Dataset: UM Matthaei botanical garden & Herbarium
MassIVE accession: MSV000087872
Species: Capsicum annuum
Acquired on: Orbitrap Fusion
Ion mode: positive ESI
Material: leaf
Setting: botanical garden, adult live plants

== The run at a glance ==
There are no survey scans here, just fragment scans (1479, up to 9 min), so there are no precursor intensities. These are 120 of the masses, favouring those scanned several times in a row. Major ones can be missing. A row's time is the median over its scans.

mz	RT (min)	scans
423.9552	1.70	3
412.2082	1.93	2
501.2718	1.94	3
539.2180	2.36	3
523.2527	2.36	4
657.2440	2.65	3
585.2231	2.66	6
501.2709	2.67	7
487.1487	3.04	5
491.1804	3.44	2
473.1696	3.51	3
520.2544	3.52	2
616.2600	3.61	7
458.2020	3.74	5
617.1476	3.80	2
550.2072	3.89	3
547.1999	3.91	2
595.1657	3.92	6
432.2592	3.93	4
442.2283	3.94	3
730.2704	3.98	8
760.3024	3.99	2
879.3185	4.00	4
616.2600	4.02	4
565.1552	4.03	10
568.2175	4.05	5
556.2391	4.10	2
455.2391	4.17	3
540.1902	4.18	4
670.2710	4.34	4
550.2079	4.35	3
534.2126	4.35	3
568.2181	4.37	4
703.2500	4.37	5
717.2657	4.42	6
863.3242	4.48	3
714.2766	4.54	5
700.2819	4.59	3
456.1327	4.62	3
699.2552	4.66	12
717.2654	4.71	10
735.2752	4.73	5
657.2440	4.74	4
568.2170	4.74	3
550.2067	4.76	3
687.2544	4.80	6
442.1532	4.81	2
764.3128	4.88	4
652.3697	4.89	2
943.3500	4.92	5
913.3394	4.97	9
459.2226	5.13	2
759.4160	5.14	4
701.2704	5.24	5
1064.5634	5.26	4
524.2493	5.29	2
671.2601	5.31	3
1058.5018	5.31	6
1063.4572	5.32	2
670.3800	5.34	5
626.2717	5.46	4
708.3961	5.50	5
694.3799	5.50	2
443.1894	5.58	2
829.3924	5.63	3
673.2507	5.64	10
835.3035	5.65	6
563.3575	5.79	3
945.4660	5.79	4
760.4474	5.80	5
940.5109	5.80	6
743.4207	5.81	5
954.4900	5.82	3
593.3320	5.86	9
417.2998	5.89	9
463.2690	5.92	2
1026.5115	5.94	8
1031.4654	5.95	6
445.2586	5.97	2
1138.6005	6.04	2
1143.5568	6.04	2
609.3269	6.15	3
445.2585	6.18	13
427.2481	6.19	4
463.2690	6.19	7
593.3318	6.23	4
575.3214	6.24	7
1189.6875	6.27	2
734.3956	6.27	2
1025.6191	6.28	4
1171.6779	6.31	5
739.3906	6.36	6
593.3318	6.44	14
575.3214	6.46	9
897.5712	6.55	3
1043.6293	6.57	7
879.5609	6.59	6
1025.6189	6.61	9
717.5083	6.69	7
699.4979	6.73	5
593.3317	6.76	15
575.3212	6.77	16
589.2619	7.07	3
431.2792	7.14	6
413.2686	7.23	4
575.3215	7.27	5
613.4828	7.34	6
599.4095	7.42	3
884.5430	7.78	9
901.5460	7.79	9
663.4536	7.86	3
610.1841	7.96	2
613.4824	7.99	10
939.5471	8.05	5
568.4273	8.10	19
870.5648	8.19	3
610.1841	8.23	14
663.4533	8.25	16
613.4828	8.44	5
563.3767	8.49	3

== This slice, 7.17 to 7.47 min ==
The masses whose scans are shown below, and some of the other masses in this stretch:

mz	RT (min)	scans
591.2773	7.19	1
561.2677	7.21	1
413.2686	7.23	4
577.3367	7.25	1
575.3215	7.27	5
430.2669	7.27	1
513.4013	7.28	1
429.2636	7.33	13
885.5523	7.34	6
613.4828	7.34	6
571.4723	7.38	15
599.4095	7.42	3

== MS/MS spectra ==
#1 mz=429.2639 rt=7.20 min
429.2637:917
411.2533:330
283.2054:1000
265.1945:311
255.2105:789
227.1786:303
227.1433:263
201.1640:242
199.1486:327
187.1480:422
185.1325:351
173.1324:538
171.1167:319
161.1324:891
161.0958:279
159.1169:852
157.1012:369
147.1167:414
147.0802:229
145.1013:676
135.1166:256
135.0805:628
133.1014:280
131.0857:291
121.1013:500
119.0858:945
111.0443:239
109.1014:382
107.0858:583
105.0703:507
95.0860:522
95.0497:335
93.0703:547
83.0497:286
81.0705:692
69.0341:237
Composition C26H37O5+; not identified further.
Assigned peaks: 429.2637 precursor; 411.2533 C26H35O4+ loss of H2O; 283.2054 C20H27O+; 265.1945 C20H25+; 255.2105 C19H27+; 227.1786 C17H23+; 227.1433 C16H19O+; 201.1640 C15H21+; 199.1486 C15H19+; 187.1480 C14H19+; 185.1325 C14H17+; 173.1324 C13H17+; 171.1167 C13H15+; 161.1324 C12H17+; 161.0958 C11H13O+; 159.1169 C12H15+; 157.1012 C12H13+; 147.1167 C11H15+; 147.0802 C10H11O+; 145.1013 C11H13+; 135.1166 C10H15+; 135.0805 C9H11O+; 133.1014 C10H13+; 131.0857 C10H11+; 121.1013 C9H13+; 119.0858 C9H11+; 111.0443 C6H7O2+; 109.1014 C8H13+; 107.0858 C8H11+; 105.0703 C8H9+; 95.0860 C7H11+; 95.0497 C6H7O+; 93.0703 C7H9+; 83.0497 C5H7O+; 81.0705 C6H9+; 69.0341 C4H5O+

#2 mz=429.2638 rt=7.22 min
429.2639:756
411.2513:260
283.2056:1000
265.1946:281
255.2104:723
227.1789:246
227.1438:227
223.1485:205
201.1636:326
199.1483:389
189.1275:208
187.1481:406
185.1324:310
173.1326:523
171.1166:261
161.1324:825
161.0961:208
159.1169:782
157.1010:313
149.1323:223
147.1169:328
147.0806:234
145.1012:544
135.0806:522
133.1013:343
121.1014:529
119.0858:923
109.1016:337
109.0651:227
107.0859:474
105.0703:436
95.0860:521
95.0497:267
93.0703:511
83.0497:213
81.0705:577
Composition C26H37O5+; not identified further.
Assigned peaks: 429.2639 precursor; 283.2056 C20H27O+; 265.1946 C20H25+; 255.2104 C19H27+; 227.1789 C17H23+; 227.1438 C16H19O+; 223.1485 C17H19+; 201.1636 C15H21+; 199.1483 C15H19+; 189.1275 C13H17O+; 187.1481 C14H19+; 185.1324 C14H17+; 173.1326 C13H17+; 171.1166 C13H15+; 161.1324 C12H17+; 161.0961 C11H13O+; 159.1169 C12H15+; 157.1010 C12H13+; 149.1323 C11H17+; 147.1169 C11H15+; 147.0806 C10H11O+; 145.1012 C11H13+; 135.0806 C9H11O+; 133.1013 C10H13+; 121.1014 C9H13+; 119.0858 C9H11+; 109.1016 C8H13+; 109.0651 C7H9O+; 107.0859 C8H11+; 105.0703 C8H9+; 95.0860 C7H11+; 95.0497 C6H7O+; 93.0703 C7H9+; 83.0497 C5H7O+; 81.0705 C6H9+

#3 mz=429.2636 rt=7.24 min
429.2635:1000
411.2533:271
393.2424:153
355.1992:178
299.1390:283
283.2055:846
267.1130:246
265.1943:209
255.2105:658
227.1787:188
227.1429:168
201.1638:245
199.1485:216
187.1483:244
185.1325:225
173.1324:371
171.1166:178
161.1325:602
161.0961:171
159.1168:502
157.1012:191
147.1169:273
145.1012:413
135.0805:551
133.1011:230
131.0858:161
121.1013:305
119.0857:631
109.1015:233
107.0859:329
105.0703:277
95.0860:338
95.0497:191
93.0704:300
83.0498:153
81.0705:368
Composition C26H37O5+; not identified further.
Assigned peaks: 429.2635 precursor; 411.2533 C26H35O4+ loss of H2O; 393.2424 C26H33O3+ loss of 2 H2O; 283.2055 C20H27O+; 265.1943 C20H25+; 255.2105 C19H27+; 227.1787 C17H23+; 227.1429 C16H19O+; 201.1638 C15H21+; 199.1485 C15H19+; 187.1483 C14H19+; 185.1325 C14H17+; 173.1324 C13H17+; 171.1166 C13H15+; 161.1325 C12H17+; 161.0961 C11H13O+; 159.1168 C12H15+; 157.1012 C12H13+; 147.1169 C11H15+; 145.1012 C11H13+; 135.0805 C9H11O+; 133.1011 C10H13+; 131.0858 C10H11+; 121.1013 C9H13+; 119.0857 C9H11+; 109.1015 C8H13+; 107.0859 C8H11+; 105.0703 C8H9+; 95.0860 C7H11+; 95.0497 C6H7O+; 93.0704 C7H9+; 83.0498 C5H7O+; 81.0705 C6H9+

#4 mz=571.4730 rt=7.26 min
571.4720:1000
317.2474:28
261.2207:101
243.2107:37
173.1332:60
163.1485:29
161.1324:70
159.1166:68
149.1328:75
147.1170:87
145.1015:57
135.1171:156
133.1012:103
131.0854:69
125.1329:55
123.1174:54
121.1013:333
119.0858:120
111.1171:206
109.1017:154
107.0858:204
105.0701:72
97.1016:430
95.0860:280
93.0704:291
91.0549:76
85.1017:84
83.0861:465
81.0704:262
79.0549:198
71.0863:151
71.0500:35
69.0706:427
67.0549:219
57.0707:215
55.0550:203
Ion formula probably C37H63O4+.
Assigned peaks: 571.4720 precursor; 317.2474 C21H33O2+; 261.2207 C18H29O+; 243.2107 C18H27+; 173.1332 C13H17+; 163.1485 C12H19+; 161.1324 C12H17+; 159.1166 C12H15+; 149.1328 C11H17+; 147.1170 C11H15+; 145.1015 C11H13+; 135.1171 C10H15+; 133.1012 C10H13+; 131.0854 C10H11+; 125.1329 C9H17+; 123.1174 C9H15+; 121.1013 C9H13+; 119.0858 C9H11+; 111.1171 C8H15+; 109.1017 C8H13+; 107.0858 C8H11+; 105.0701 C8H9+; 97.1016 C7H13+; 95.0860 C7H11+; 93.0704 C7H9+; 91.0549 C7H7+; 85.1017 C6H13+; 83.0861 C6H11+; 81.0704 C6H9+; 79.0549 C6H7+; 71.0863 C5H11+; 71.0500 C4H7O+; 69.0706 C5H9+; 67.0549 C5H7+; 57.0707 C4H9+; 55.0550 C4H7+

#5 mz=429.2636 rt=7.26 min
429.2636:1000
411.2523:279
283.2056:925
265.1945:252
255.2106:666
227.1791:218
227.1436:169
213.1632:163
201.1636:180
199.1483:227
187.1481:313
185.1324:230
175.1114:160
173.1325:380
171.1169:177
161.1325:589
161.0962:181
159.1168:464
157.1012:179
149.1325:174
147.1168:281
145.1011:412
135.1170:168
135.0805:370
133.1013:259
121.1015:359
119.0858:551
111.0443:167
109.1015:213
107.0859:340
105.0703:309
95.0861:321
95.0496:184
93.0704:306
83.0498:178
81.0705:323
Composition C26H37O5+; not identified further.
Assigned peaks: 429.2636 precursor; 411.2523 C26H35O4+ loss of H2O; 283.2056 C20H27O+; 265.1945 C20H25+; 255.2106 C19H27+; 227.1791 C17H23+; 227.1436 C16H19O+; 213.1632 C16H21+; 201.1636 C15H21+; 199.1483 C15H19+; 187.1481 C14H19+; 185.1324 C14H17+; 175.1114 C12H15O+; 173.1325 C13H17+; 171.1169 C13H15+; 161.1325 C12H17+; 161.0962 C11H13O+; 159.1168 C12H15+; 157.1012 C12H13+; 149.1325 C11H17+; 147.1168 C11H15+; 145.1011 C11H13+; 135.1170 C10H15+; 135.0805 C9H11O+; 133.1013 C10H13+; 121.1015 C9H13+; 119.0858 C9H11+; 111.0443 C6H7O2+; 109.1015 C8H13+; 107.0859 C8H11+; 105.0703 C8H9+; 95.0861 C7H11+; 95.0496 C6H7O+; 93.0704 C7H9+; 83.0498 C5H7O+; 81.0705 C6H9+

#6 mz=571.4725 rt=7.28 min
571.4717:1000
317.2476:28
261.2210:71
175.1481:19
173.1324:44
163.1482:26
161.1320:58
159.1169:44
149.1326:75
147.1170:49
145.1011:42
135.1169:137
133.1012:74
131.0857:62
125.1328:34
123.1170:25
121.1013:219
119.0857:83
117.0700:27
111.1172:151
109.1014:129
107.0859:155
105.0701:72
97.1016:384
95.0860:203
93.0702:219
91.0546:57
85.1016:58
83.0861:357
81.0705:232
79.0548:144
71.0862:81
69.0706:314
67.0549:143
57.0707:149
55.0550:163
Ion formula probably C37H63O4+.
Assigned peaks: 571.4717 precursor; 317.2476 C21H33O2+; 261.2210 C18H29O+; 175.1481 C13H19+; 173.1324 C13H17+; 163.1482 C12H19+; 161.1320 C12H17+; 159.1169 C12H15+; 149.1326 C11H17+; 147.1170 C11H15+; 145.1011 C11H13+; 135.1169 C10H15+; 133.1012 C10H13+; 131.0857 C10H11+; 125.1328 C9H17+; 123.1170 C9H15+; 121.1013 C9H13+; 119.0857 C9H11+; 117.0700 C9H9+; 111.1172 C8H15+; 109.1014 C8H13+; 107.0859 C8H11+; 105.0701 C8H9+; 97.1016 C7H13+; 95.0860 C7H11+; 93.0702 C7H9+; 91.0546 C7H7+; 85.1016 C6H13+; 83.0861 C6H11+; 81.0705 C6H9+; 79.0548 C6H7+; 71.0862 C5H11+; 69.0706 C5H9+; 67.0549 C5H7+; 57.0707 C4H9+; 55.0550 C4H7+

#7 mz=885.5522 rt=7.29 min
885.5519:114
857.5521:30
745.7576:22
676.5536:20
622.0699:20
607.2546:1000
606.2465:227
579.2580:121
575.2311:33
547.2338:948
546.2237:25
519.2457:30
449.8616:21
[M+H]+ of C55H72N4O6; a weak lead is Pheophytin-b, C=Cc1c(C)c2cc3nc(c4c5[nH]c(cc6nc(cc1[nH]2)C(C=O)=C6CC)c(C)c5C(=O)C4C(=O)OC)C(CCC(=O)OCC=C(C)CCCC(C)CCCC(C)CCCC(C)C)C3C or something close to it. Class: Tetrapyrroles and derivatives.
Assigned peaks: 885.5519 precursor; 607.2546 C35H35N4O6+; 606.2465 C35H34N4O6+•; 547.2338 C33H31N4O4+

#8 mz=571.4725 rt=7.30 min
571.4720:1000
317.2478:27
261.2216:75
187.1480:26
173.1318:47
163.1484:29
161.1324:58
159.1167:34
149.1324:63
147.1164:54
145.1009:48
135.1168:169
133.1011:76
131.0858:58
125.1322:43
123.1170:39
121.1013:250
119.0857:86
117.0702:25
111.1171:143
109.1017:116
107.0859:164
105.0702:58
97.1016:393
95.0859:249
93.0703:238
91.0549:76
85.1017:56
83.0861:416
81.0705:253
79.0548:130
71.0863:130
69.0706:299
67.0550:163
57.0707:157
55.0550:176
Ion formula probably C37H63O4+.
Assigned peaks: 571.4720 precursor; 317.2478 C21H33O2+; 261.2216 C18H29O+; 187.1480 C14H19+; 173.1318 C13H17+; 163.1484 C12H19+; 161.1324 C12H17+; 159.1167 C12H15+; 149.1324 C11H17+; 147.1164 C11H15+; 145.1009 C11H13+; 135.1168 C10H15+; 133.1011 C10H13+; 131.0858 C10H11+; 125.1322 C9H17+; 123.1170 C9H15+; 121.1013 C9H13+; 119.0857 C9H11+; 117.0702 C9H9+; 111.1171 C8H15+; 109.1017 C8H13+; 107.0859 C8H11+; 105.0702 C8H9+; 97.1016 C7H13+; 95.0859 C7H11+; 93.0703 C7H9+; 91.0549 C7H7+; 85.1017 C6H13+; 83.0861 C6H11+; 81.0705 C6H9+; 79.0548 C6H7+; 71.0863 C5H11+; 69.0706 C5H9+; 67.0550 C5H7+; 57.0707 C4H9+; 55.0550 C4H7+

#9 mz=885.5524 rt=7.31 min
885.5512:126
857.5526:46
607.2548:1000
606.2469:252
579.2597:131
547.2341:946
[M+H]+ of C55H72N4O6; a weak lead is Pheophytin-b, C=Cc1c(C)c2cc3nc(c4c5[nH]c(cc6nc(cc1[nH]2)C(C=O)=C6CC)c(C)c5C(=O)C4C(=O)OC)C(CCC(=O)OCC=C(C)CCCC(C)CCCC(C)CCCC(C)C)C3C or something close to it. Class: Tetrapyrroles and derivatives.
Assigned peaks: 885.5512 precursor; 607.2548 C35H35N4O6+; 606.2469 C35H34N4O6+•; 579.2597 C34H35N4O5+; 547.2341 C33H31N4O4+

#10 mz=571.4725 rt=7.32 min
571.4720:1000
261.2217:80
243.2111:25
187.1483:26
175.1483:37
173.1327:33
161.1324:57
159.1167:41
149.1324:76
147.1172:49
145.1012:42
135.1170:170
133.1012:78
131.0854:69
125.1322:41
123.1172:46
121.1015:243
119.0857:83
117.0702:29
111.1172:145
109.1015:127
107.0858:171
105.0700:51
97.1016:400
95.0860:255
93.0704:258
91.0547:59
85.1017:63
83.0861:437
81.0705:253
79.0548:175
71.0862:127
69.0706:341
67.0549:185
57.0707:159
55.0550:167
Ion formula probably C37H63O4+.
Assigned peaks: 571.4720 precursor; 261.2217 C18H29O+; 243.2111 C18H27+; 187.1483 C14H19+; 175.1483 C13H19+; 173.1327 C13H17+; 161.1324 C12H17+; 159.1167 C12H15+; 149.1324 C11H17+; 147.1172 C11H15+; 145.1012 C11H13+; 135.1170 C10H15+; 133.1012 C10H13+; 131.0854 C10H11+; 125.1322 C9H17+; 123.1172 C9H15+; 121.1015 C9H13+; 119.0857 C9H11+; 117.0702 C9H9+; 111.1172 C8H15+; 109.1015 C8H13+; 107.0858 C8H11+; 105.0700 C8H9+; 97.1016 C7H13+; 95.0860 C7H11+; 93.0704 C7H9+; 91.0547 C7H7+; 85.1017 C6H13+; 83.0861 C6H11+; 81.0705 C6H9+; 79.0548 C6H7+; 71.0862 C5H11+; 69.0706 C5H9+; 67.0549 C5H7+; 57.0707 C4H9+; 55.0550 C4H7+

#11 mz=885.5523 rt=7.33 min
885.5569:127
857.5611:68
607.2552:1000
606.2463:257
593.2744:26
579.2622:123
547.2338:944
[M+H]+ of C55H72N4O6; a weak lead is Pheophytin-b, C=Cc1c(C)c2cc3nc(c4c5[nH]c(cc6nc(cc1[nH]2)C(C=O)=C6CC)c(C)c5C(=O)C4C(=O)OC)C(CCC(=O)OCC=C(C)CCCC(C)CCCC(C)CCCC(C)C)C3C or something close to it. Class: Tetrapyrroles and derivatives.
Assigned peaks: 885.5569 precursor; 607.2552 C35H35N4O6+; 606.2463 C35H34N4O6+•; 547.2338 C33H31N4O4+

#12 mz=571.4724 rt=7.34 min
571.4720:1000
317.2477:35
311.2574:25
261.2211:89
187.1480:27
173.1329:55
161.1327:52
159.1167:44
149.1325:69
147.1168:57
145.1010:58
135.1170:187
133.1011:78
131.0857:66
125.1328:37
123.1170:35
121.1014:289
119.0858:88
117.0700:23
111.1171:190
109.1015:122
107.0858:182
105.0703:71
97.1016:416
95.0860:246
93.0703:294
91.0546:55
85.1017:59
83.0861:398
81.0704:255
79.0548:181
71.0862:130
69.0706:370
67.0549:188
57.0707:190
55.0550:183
Ion formula probably C37H63O4+.
Assigned peaks: 571.4720 precursor; 317.2477 C21H33O2+; 311.2574 C19H35O3+; 261.2211 C18H29O+; 187.1480 C14H19+; 173.1329 C13H17+; 161.1327 C12H17+; 159.1167 C12H15+; 149.1325 C11H17+; 147.1168 C11H15+; 145.1010 C11H13+; 135.1170 C10H15+; 133.1011 C10H13+; 131.0857 C10H11+; 125.1328 C9H17+; 123.1170 C9H15+; 121.1014 C9H13+; 119.0858 C9H11+; 117.0700 C9H9+; 111.1171 C8H15+; 109.1015 C8H13+; 107.0858 C8H11+; 105.0703 C8H9+; 97.1016 C7H13+; 95.0860 C7H11+; 93.0703 C7H9+; 91.0546 C7H7+; 85.1017 C6H13+; 83.0861 C6H11+; 81.0704 C6H9+; 79.0548 C6H7+; 71.0862 C5H11+; 69.0706 C5H9+; 67.0549 C5H7+; 57.0707 C4H9+; 55.0550 C4H7+

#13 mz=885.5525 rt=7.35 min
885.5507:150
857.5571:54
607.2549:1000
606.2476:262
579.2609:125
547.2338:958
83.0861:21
[M+H]+ of C55H72N4O6; a weak lead is Pheophytin-b, C=Cc1c(C)c2cc3nc(c4c5[nH]c(cc6nc(cc1[nH]2)C(C=O)=C6CC)c(C)c5C(=O)C4C(=O)OC)C(CCC(=O)OCC=C(C)CCCC(C)CCCC(C)CCCC(C)C)C3C or something close to it. Class: Tetrapyrroles and derivatives.
Assigned peaks: 885.5507 precursor; 857.5571 C54H73N4O5+ loss of CO; 607.2549 C35H35N4O6+; 606.2476 C35H34N4O6+•; 579.2609 C34H35N4O5+; 547.2338 C33H31N4O4+

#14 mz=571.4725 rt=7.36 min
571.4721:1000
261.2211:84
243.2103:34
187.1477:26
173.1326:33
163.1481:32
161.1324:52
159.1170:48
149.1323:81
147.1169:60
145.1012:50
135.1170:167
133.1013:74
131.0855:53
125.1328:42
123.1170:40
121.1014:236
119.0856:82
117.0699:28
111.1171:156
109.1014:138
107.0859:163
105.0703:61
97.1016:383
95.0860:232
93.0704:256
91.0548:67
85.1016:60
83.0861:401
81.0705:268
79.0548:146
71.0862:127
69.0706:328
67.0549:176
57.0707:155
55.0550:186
Ion formula probably C37H63O4+.
Assigned peaks: 571.4721 precursor; 261.2211 C18H29O+; 243.2103 C18H27+; 187.1477 C14H19+; 173.1326 C13H17+; 163.1481 C12H19+; 161.1324 C12H17+; 159.1170 C12H15+; 149.1323 C11H17+; 147.1169 C11H15+; 145.1012 C11H13+; 135.1170 C10H15+; 133.1013 C10H13+; 131.0855 C10H11+; 125.1328 C9H17+; 123.1170 C9H15+; 121.1014 C9H13+; 119.0856 C9H11+; 117.0699 C9H9+; 111.1171 C8H15+; 109.1014 C8H13+; 107.0859 C8H11+; 105.0703 C8H9+; 97.1016 C7H13+; 95.0860 C7H11+; 93.0704 C7H9+; 91.0548 C7H7+; 85.1016 C6H13+; 83.0861 C6H11+; 81.0705 C6H9+; 79.0548 C6H7+; 71.0862 C5H11+; 69.0706 C5H9+; 67.0549 C5H7+; 57.0707 C4H9+; 55.0550 C4H7+

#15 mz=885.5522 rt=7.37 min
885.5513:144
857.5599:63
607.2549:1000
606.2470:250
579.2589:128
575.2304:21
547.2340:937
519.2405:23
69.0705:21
[M+H]+ of C55H72N4O6; a weak lead is Pheophytin-b, C=Cc1c(C)c2cc3nc(c4c5[nH]c(cc6nc(cc1[nH]2)C(C=O)=C6CC)c(C)c5C(=O)C4C(=O)OC)C(CCC(=O)OCC=C(C)CCCC(C)CCCC(C)CCCC(C)C)C3C or something close to it. Class: Tetrapyrroles and derivatives.
Assigned peaks: 885.5513 precursor; 857.5599 C54H73N4O5+ loss of CO; 607.2549 C35H35N4O6+; 606.2470 C35H34N4O6+•; 579.2589 C34H35N4O5+; 547.2340 C33H31N4O4+

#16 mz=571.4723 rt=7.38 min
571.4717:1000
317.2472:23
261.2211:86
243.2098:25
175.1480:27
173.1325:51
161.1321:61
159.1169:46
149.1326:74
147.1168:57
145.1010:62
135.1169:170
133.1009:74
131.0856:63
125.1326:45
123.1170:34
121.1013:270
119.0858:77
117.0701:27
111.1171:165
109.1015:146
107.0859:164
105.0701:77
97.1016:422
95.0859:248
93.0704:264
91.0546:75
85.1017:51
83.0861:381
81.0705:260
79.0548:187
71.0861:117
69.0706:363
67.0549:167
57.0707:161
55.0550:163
Ion formula probably C37H63O4+.
Assigned peaks: 571.4717 precursor; 317.2472 C21H33O2+; 261.2211 C18H29O+; 175.1480 C13H19+; 173.1325 C13H17+; 161.1321 C12H17+; 159.1169 C12H15+; 149.1326 C11H17+; 147.1168 C11H15+; 145.1010 C11H13+; 135.1169 C10H15+; 133.1009 C10H13+; 131.0856 C10H11+; 125.1326 C9H17+; 123.1170 C9H15+; 121.1013 C9H13+; 119.0858 C9H11+; 117.0701 C9H9+; 111.1171 C8H15+; 109.1015 C8H13+; 107.0859 C8H11+; 105.0701 C8H9+; 97.1016 C7H13+; 95.0859 C7H11+; 93.0704 C7H9+; 91.0546 C7H7+; 85.1017 C6H13+; 83.0861 C6H11+; 81.0705 C6H9+; 79.0548 C6H7+; 71.0861 C5H11+; 69.0706 C5H9+; 67.0549 C5H7+; 57.0707 C4H9+; 55.0550 C4H7+

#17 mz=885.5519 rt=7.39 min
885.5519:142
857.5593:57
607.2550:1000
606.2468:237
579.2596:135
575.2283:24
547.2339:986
[M+H]+ of C55H72N4O6; a weak lead is Pheophytin-b, C=Cc1c(C)c2cc3nc(c4c5[nH]c(cc6nc(cc1[nH]2)C(C=O)=C6CC)c(C)c5C(=O)C4C(=O)OC)C(CCC(=O)OCC=C(C)CCCC(C)CCCC(C)CCCC(C)C)C3C or something close to it. Class: Tetrapyrroles and derivatives.
Assigned peaks: 885.5519 precursor; 857.5593 C54H73N4O5+ loss of CO; 607.2550 C35H35N4O6+; 606.2468 C35H34N4O6+•; 579.2596 C34H35N4O5+; 547.2339 C33H31N4O4+

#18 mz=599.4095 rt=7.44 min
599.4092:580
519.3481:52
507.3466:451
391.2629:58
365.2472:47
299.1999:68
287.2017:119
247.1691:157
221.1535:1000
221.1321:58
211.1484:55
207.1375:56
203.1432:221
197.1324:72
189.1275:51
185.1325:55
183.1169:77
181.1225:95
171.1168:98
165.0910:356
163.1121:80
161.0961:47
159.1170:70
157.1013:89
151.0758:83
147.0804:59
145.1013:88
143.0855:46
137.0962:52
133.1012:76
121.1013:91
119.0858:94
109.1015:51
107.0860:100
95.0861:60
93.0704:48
Ion formula probably C40H55O4+. Class: Prenol lipids.
Assigned peaks: 599.4092 precursor; 519.3481 C34H47O4+ loss of C6H8; 507.3466 C33H47O4+ loss of C7H8; 391.2629 C27H35O2+; 365.2472 C25H33O2+; 299.1999 C20H27O2+; 287.2017 C19H27O2+; 247.1691 C16H23O2+; 221.1535 C14H21O2+; 221.1321 C17H17+; 211.1484 C16H19+; 207.1375 C13H19O2+; 203.1432 C14H19O+; 197.1324 C15H17+; 189.1275 C13H17O+; 185.1325 C14H17+; 183.1169 C14H15+; 181.1225 C11H17O2+; 171.1168 C13H15+; 165.0910 C10H13O2+; 163.1121 C11H15O+; 161.0961 C11H13O+; 159.1170 C12H15+; 157.1013 C12H13+; 151.0758 C9H11O2+; 147.0804 C10H11O+; 145.1013 C11H13+; 143.0855 C11H11+; 137.0962 C9H13O+; 133.1012 C10H13+; 121.1013 C9H13+; 119.0858 C9H11+; 109.1015 C8H13+; 107.0860 C8H11+; 95.0861 C7H11+; 93.0704 C7H9+

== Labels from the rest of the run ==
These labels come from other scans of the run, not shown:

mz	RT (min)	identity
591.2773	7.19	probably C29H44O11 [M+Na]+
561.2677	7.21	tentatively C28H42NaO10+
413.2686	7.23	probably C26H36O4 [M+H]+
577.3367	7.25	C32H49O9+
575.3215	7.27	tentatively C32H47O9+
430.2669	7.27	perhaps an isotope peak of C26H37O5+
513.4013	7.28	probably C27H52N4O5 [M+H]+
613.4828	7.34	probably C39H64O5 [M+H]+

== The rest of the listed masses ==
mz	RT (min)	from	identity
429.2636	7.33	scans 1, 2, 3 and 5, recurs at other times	C26H37O5+ (perhaps background, or a peak's tail)
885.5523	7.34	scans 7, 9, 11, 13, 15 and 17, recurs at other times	tentatively Pheophytin-b or an isomer, C55H72N4O6 [M+H]+ (perhaps background, or a peak's tail)
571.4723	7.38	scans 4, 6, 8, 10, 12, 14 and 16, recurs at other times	tentatively C37H63O4+ (perhaps background, or a peak's tail)
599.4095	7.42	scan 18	tentatively C40H55O4+